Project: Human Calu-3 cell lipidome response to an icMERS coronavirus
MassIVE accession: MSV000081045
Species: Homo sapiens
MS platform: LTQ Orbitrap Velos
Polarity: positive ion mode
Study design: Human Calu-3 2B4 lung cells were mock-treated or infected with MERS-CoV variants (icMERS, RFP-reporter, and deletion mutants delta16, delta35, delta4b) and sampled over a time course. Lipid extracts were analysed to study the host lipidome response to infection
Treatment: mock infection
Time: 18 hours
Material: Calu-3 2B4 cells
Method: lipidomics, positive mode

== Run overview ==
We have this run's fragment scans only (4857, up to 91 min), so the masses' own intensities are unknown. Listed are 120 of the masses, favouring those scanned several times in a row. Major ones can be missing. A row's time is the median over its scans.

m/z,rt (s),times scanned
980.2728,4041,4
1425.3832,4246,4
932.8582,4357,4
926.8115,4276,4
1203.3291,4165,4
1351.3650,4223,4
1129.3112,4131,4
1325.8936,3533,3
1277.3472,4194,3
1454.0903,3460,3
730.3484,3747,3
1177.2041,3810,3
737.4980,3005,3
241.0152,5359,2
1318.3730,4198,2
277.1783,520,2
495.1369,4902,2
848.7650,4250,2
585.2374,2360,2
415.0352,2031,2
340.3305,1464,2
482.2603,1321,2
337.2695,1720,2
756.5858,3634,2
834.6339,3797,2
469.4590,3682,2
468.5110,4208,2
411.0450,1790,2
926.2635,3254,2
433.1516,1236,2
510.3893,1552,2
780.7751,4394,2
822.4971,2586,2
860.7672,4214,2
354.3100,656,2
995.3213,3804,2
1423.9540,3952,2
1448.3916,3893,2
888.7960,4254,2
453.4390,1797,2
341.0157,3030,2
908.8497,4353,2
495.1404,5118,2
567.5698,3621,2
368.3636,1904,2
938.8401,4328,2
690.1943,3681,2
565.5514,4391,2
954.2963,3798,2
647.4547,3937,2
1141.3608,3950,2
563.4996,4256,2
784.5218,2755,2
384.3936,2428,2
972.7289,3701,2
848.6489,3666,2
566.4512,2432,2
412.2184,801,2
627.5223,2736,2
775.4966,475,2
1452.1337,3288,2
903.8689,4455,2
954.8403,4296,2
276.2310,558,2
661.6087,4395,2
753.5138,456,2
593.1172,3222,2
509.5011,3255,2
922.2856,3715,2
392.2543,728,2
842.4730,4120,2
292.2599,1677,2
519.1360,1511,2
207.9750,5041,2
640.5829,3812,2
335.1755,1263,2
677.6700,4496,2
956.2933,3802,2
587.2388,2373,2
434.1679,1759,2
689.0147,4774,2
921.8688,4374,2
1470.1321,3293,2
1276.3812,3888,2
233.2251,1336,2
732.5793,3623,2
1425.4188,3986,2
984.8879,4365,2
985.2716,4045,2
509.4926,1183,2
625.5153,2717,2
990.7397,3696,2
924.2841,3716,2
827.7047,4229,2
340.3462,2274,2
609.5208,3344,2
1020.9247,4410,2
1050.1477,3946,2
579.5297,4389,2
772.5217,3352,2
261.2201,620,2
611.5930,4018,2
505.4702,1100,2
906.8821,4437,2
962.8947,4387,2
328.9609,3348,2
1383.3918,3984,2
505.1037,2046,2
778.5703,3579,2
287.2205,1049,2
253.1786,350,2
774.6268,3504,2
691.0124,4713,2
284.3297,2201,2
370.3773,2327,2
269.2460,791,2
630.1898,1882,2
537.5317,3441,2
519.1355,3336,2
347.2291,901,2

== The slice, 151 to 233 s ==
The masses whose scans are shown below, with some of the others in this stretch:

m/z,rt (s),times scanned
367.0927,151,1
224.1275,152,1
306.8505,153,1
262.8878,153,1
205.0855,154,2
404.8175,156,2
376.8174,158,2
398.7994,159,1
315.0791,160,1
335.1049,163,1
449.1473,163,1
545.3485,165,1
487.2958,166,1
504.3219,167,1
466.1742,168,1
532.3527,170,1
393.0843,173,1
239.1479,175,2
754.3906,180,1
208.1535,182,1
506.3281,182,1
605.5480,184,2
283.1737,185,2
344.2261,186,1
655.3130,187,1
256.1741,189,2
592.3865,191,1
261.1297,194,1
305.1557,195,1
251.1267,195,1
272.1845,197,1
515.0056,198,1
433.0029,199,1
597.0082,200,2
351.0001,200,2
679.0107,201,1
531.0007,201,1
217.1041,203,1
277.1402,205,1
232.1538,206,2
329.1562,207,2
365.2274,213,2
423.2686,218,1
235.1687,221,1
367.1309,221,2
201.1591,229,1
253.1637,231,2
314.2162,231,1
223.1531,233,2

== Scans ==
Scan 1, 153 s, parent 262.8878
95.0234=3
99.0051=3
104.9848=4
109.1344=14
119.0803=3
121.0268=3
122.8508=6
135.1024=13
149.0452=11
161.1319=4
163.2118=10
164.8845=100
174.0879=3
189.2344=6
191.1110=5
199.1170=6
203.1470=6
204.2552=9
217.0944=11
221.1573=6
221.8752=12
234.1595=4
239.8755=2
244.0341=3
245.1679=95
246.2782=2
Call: Likely inorganic or metal-containing ion. This scan alone may not settle the call.

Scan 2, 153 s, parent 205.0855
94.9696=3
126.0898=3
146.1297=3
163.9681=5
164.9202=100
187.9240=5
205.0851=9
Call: Likely inorganic or metal-containing ion. This scan alone may not settle the call.

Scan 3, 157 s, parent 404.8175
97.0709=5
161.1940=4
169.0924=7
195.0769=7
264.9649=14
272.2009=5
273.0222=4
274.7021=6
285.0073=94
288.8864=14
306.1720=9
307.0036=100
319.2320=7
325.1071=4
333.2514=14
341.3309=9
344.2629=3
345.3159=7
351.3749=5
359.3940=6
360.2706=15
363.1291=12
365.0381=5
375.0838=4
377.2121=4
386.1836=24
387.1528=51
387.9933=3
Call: Likely inorganic or metal-containing ion. This scan alone may not settle the call.

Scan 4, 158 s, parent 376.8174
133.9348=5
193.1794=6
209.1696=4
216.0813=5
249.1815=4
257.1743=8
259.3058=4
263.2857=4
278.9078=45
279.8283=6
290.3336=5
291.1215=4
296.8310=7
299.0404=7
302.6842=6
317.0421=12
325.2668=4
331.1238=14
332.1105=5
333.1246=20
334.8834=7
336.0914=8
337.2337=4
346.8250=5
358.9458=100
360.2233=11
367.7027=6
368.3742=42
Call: Likely inorganic or metal-containing ion. This scan alone may not settle the call.

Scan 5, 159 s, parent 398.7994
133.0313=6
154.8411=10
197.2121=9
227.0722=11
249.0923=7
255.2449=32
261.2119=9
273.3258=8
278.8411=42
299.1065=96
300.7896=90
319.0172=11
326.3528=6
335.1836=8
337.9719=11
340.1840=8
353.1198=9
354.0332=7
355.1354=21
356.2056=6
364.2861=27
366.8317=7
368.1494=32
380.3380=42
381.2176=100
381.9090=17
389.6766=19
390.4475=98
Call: Likely inorganic or metal-containing ion. This scan alone may not settle the call.

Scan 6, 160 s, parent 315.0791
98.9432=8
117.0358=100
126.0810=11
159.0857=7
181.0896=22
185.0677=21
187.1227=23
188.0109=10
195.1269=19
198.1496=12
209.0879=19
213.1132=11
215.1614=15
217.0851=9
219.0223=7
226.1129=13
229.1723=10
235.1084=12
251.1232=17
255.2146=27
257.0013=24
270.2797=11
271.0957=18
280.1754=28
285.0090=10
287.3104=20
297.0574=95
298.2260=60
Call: Best ion formula, uncertain: C10H16N2NaO8+. Another ion of the same compound would help confirm this. Some main peaks are unassigned, so the spectrum may be mixed.

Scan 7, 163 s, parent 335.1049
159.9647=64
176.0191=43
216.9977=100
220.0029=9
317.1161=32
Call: Best ion formula, uncertain: C16H19N2O4S+. This scan alone may not settle the call. Some main peaks are unassigned, so the spectrum may be mixed.

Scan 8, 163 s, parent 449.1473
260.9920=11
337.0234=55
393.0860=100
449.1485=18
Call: Best ion formula, uncertain: C19H31O8P2+. This scan alone may not settle the call.
Chance of each structure for C19H30O8P2 [M+H]+: CC(C)(C)c1ccc(OP2(=O)OCC3(COP(=O)(O)OC3)CO2)c(C(C)(C)C)c1: 32%; not listed: 68%
Peaks: 449.1485 = C19H31O8P2+ (precursor); 393.0860 = C15H23O8P2+ (C4H8 lost); 337.0234 = C11H15O8P2+; 260.9920 = C5H11O8P2+

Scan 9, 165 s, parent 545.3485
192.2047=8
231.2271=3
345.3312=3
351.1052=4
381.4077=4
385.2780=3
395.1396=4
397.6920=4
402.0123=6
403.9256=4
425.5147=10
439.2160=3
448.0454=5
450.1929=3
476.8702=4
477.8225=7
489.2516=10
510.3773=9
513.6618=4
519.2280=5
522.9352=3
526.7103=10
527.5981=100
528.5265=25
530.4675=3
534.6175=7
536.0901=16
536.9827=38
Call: Best ion formula, uncertain: C31H50N2O4P+. Another ion of the same compound would help confirm this. Some main peaks are unassigned, so the spectrum may be mixed.

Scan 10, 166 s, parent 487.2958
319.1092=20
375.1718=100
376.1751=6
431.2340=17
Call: [M+H]+ of C29H43O4P; best candidate, uncertain: CC(C)(C)c1cc2c(c(C(C)(C)C)c1)OP(=O)(O)Oc1c(cc(C(C)(C)C)cc1C(C)(C)C)C2. Class: Organic phosphoric acids and derivatives.
Chance of each structure for C29H43O4P [M+H]+: CC(C)(C)c1cc2c(c(C(C)(C)C)c1)OP(=O)(O)Oc1c(cc(C(C)(C)C)cc1C(C)(C)C)C2: 53%; CC(C)(C)c1ccc2c(C(C)(C)C)c1Cc1c(C(C)(C)C)ccc(c1C(C)(C)C)OP(=O)(O)O2: 4%; COP1(=O)Oc2c(cc(C(C)(C)C)cc2C(C)(C)C)-c2cc(C(C)(C)C)cc(C(C)(C)C)c2O1: 4%; CC(C)(C)c1cc2c(c(C(C)(C)C)c1)Cc1c(cc(C(C)(C)C)cc1C(C)(C)C)OP(=O)(O)O2: 4%; not listed: 35%
Peaks: 431.2340 = C25H36O4P+ (C4H8 lost); 375.1718 = C21H28O4P+; 319.1092 = C17H20O4P+

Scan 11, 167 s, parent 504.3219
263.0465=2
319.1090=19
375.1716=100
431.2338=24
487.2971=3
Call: Ion C29H47NO4P+, likely [M+NH4]+ of C29H43O4P; structure open.
Chance of each structure for C29H43O4P [M+NH4]+: CC(C)(C)c1cc2c(c(C(C)(C)C)c1)OP(=O)(O)Oc1c(cc(C(C)(C)C)cc1C(C)(C)C)C2: 37%; not listed: 63%
Peaks: 431.2338 = C25H36O4P+ (C4H11N lost); 375.1716 = C21H28O4P+; 319.1090 = C17H20O4P+

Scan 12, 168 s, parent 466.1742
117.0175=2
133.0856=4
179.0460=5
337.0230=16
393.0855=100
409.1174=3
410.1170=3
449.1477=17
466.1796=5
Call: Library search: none. Ranked ion formulas (unconfirmed): C28H24N3O4+ 0.89. Assuming C28H24N3O4+: fragments: 449.1477 C28H21N2O4+, 393.0855 C24H13N2O4+.

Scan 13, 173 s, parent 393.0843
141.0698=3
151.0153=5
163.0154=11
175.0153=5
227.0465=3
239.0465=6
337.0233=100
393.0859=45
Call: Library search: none. Ranked ion formulas (unconfirmed): C20H19NaO5P+ 0.11. Neutral losses: C4H8 to 337.0233.

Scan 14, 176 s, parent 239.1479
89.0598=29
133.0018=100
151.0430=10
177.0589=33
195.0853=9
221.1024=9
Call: Ion formula C10H23O6+; adduct and structure open. This scan alone may not settle the call. Some main peaks are unassigned, so the spectrum may be mixed.

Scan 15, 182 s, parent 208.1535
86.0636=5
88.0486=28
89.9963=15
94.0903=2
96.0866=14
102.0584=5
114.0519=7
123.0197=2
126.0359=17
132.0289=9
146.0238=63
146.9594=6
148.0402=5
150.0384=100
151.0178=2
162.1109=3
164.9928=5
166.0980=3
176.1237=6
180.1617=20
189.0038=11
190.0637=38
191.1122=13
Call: Best ion formula, uncertain: C9H22NO4+. This scan alone may not settle the call. Some main peaks are unassigned, so the spectrum may be mixed.

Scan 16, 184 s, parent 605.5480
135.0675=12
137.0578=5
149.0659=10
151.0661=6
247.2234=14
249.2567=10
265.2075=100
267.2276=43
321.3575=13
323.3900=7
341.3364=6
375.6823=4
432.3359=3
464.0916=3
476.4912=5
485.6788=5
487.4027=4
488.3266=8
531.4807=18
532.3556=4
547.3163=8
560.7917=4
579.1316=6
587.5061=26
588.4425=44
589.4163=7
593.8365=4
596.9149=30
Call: Ion formula C39H73O4+; adduct and structure open. This scan alone may not settle the call. Some main peaks are unassigned, so the spectrum may be mixed.

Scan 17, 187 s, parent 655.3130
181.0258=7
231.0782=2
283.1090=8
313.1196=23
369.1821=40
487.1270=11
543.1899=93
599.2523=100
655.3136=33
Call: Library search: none. Ranked ion formulas (unconfirmed): C40H44N2NaO5+ 0.19. Neutral losses: C4H8 to 599.2523.

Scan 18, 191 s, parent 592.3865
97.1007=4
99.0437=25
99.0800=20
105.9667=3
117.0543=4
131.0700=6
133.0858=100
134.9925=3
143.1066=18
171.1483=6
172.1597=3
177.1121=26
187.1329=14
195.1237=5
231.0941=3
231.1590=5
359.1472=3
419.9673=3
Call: Best ion formula, uncertain: C26H58NO13+.
Peaks: 231.1590 = C12H23O4+; 187.1329 = C10H19O3+; 177.1121 = C8H17O4+; 143.1066 = C8H15O2+; 133.0858 = C6H13O3+; 131.0700 = C6H11O3+; 117.0543 = C5H9O3+; 99.0800 = C6H11O+; 99.0437 = C5H7O2+; 97.1007 = C7H13+

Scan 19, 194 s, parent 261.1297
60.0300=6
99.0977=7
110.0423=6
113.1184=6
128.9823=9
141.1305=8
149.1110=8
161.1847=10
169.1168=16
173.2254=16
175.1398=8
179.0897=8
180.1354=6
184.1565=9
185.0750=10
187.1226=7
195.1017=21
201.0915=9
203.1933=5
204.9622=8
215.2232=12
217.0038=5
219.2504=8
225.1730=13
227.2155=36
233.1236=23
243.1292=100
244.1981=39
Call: Best ion formula, uncertain: C10H22NaO6+. Another ion of the same compound would help confirm this. Some main peaks are unassigned, so the spectrum may be mixed.

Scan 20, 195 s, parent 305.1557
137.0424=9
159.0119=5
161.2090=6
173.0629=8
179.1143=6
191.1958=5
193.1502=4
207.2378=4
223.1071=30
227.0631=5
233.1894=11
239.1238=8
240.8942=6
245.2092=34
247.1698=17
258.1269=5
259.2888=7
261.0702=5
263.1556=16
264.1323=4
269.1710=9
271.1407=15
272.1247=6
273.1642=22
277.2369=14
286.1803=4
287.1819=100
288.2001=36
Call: Best ion formula, uncertain: C12H26NaO7+. Another ion of the same compound would help confirm this.

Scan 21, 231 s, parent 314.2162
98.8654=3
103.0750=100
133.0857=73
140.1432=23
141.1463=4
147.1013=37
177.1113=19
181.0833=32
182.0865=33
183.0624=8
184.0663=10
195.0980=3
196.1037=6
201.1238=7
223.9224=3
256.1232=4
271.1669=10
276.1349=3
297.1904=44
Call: Ion formula C13H32NO7+; adduct and structure open.
Peaks: 297.1904 = C13H29O7+ (NH3 lost); 147.1013 = C7H15O3+; 133.0857 = C6H13O3+; 103.0750 = C5H11O2+

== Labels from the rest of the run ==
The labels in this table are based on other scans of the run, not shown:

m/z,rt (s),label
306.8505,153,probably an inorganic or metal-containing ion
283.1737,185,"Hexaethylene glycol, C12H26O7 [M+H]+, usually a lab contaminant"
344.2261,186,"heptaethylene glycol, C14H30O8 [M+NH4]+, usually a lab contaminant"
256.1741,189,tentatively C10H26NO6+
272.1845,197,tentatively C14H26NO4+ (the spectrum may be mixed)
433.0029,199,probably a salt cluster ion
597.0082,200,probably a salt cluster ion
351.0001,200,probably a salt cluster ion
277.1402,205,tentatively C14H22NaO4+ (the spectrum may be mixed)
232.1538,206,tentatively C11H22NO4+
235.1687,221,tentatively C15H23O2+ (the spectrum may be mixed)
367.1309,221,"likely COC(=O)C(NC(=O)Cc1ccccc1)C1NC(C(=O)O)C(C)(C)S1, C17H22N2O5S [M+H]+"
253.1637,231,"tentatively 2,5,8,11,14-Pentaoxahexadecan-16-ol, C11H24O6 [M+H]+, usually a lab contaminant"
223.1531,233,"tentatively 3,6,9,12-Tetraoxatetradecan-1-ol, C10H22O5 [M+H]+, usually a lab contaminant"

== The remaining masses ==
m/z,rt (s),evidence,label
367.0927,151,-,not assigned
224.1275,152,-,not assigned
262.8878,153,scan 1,probably an inorganic or metal-containing ion
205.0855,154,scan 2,probably an inorganic or metal-containing ion
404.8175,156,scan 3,probably an inorganic or metal-containing ion
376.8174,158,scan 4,probably an inorganic or metal-containing ion
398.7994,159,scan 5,probably an inorganic or metal-containing ion
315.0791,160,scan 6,tentatively C10H16N2NaO8+ (the spectrum may be mixed)
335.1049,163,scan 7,tentatively C16H19N2O4S+ (the spectrum may be mixed)
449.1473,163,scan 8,tentatively C19H31O8P2+
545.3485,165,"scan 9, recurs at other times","tentatively C31H50N2O4P+ (the spectrum may be mixed) (perhaps background, or a peak's tail)"
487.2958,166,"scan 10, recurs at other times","tentatively CC(C)(C)c1cc2c(c(C(C)(C)C)c1)OP(=O)(O)Oc1c(cc(C(C)(C)C)cc1C(C)(C)C)C2, C29H43O4P [M+H]+, usually a lab contaminant (perhaps background, or a peak's tail)"
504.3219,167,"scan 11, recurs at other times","probably C29H43O4P [M+NH4]+ (perhaps background, or a peak's tail)"
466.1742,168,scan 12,not assigned
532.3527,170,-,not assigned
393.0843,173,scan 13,not assigned
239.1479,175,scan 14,probably C10H23O6+ (the spectrum may be mixed)
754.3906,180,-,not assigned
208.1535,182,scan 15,tentatively C9H22NO4+ (the spectrum may be mixed)
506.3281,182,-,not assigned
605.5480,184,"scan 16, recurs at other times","probably C39H73O4+ (the spectrum may be mixed) (perhaps background, or a peak's tail)"
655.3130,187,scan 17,not assigned
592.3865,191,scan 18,tentatively C26H58NO13+
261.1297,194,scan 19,tentatively C10H22NaO6+ (the spectrum may be mixed)
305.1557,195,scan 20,tentatively C12H26NaO7+
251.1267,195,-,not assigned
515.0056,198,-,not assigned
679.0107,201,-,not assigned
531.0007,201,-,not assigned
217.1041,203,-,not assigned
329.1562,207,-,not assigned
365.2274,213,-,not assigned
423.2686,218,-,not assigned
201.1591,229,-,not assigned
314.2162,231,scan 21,C13H32NO7+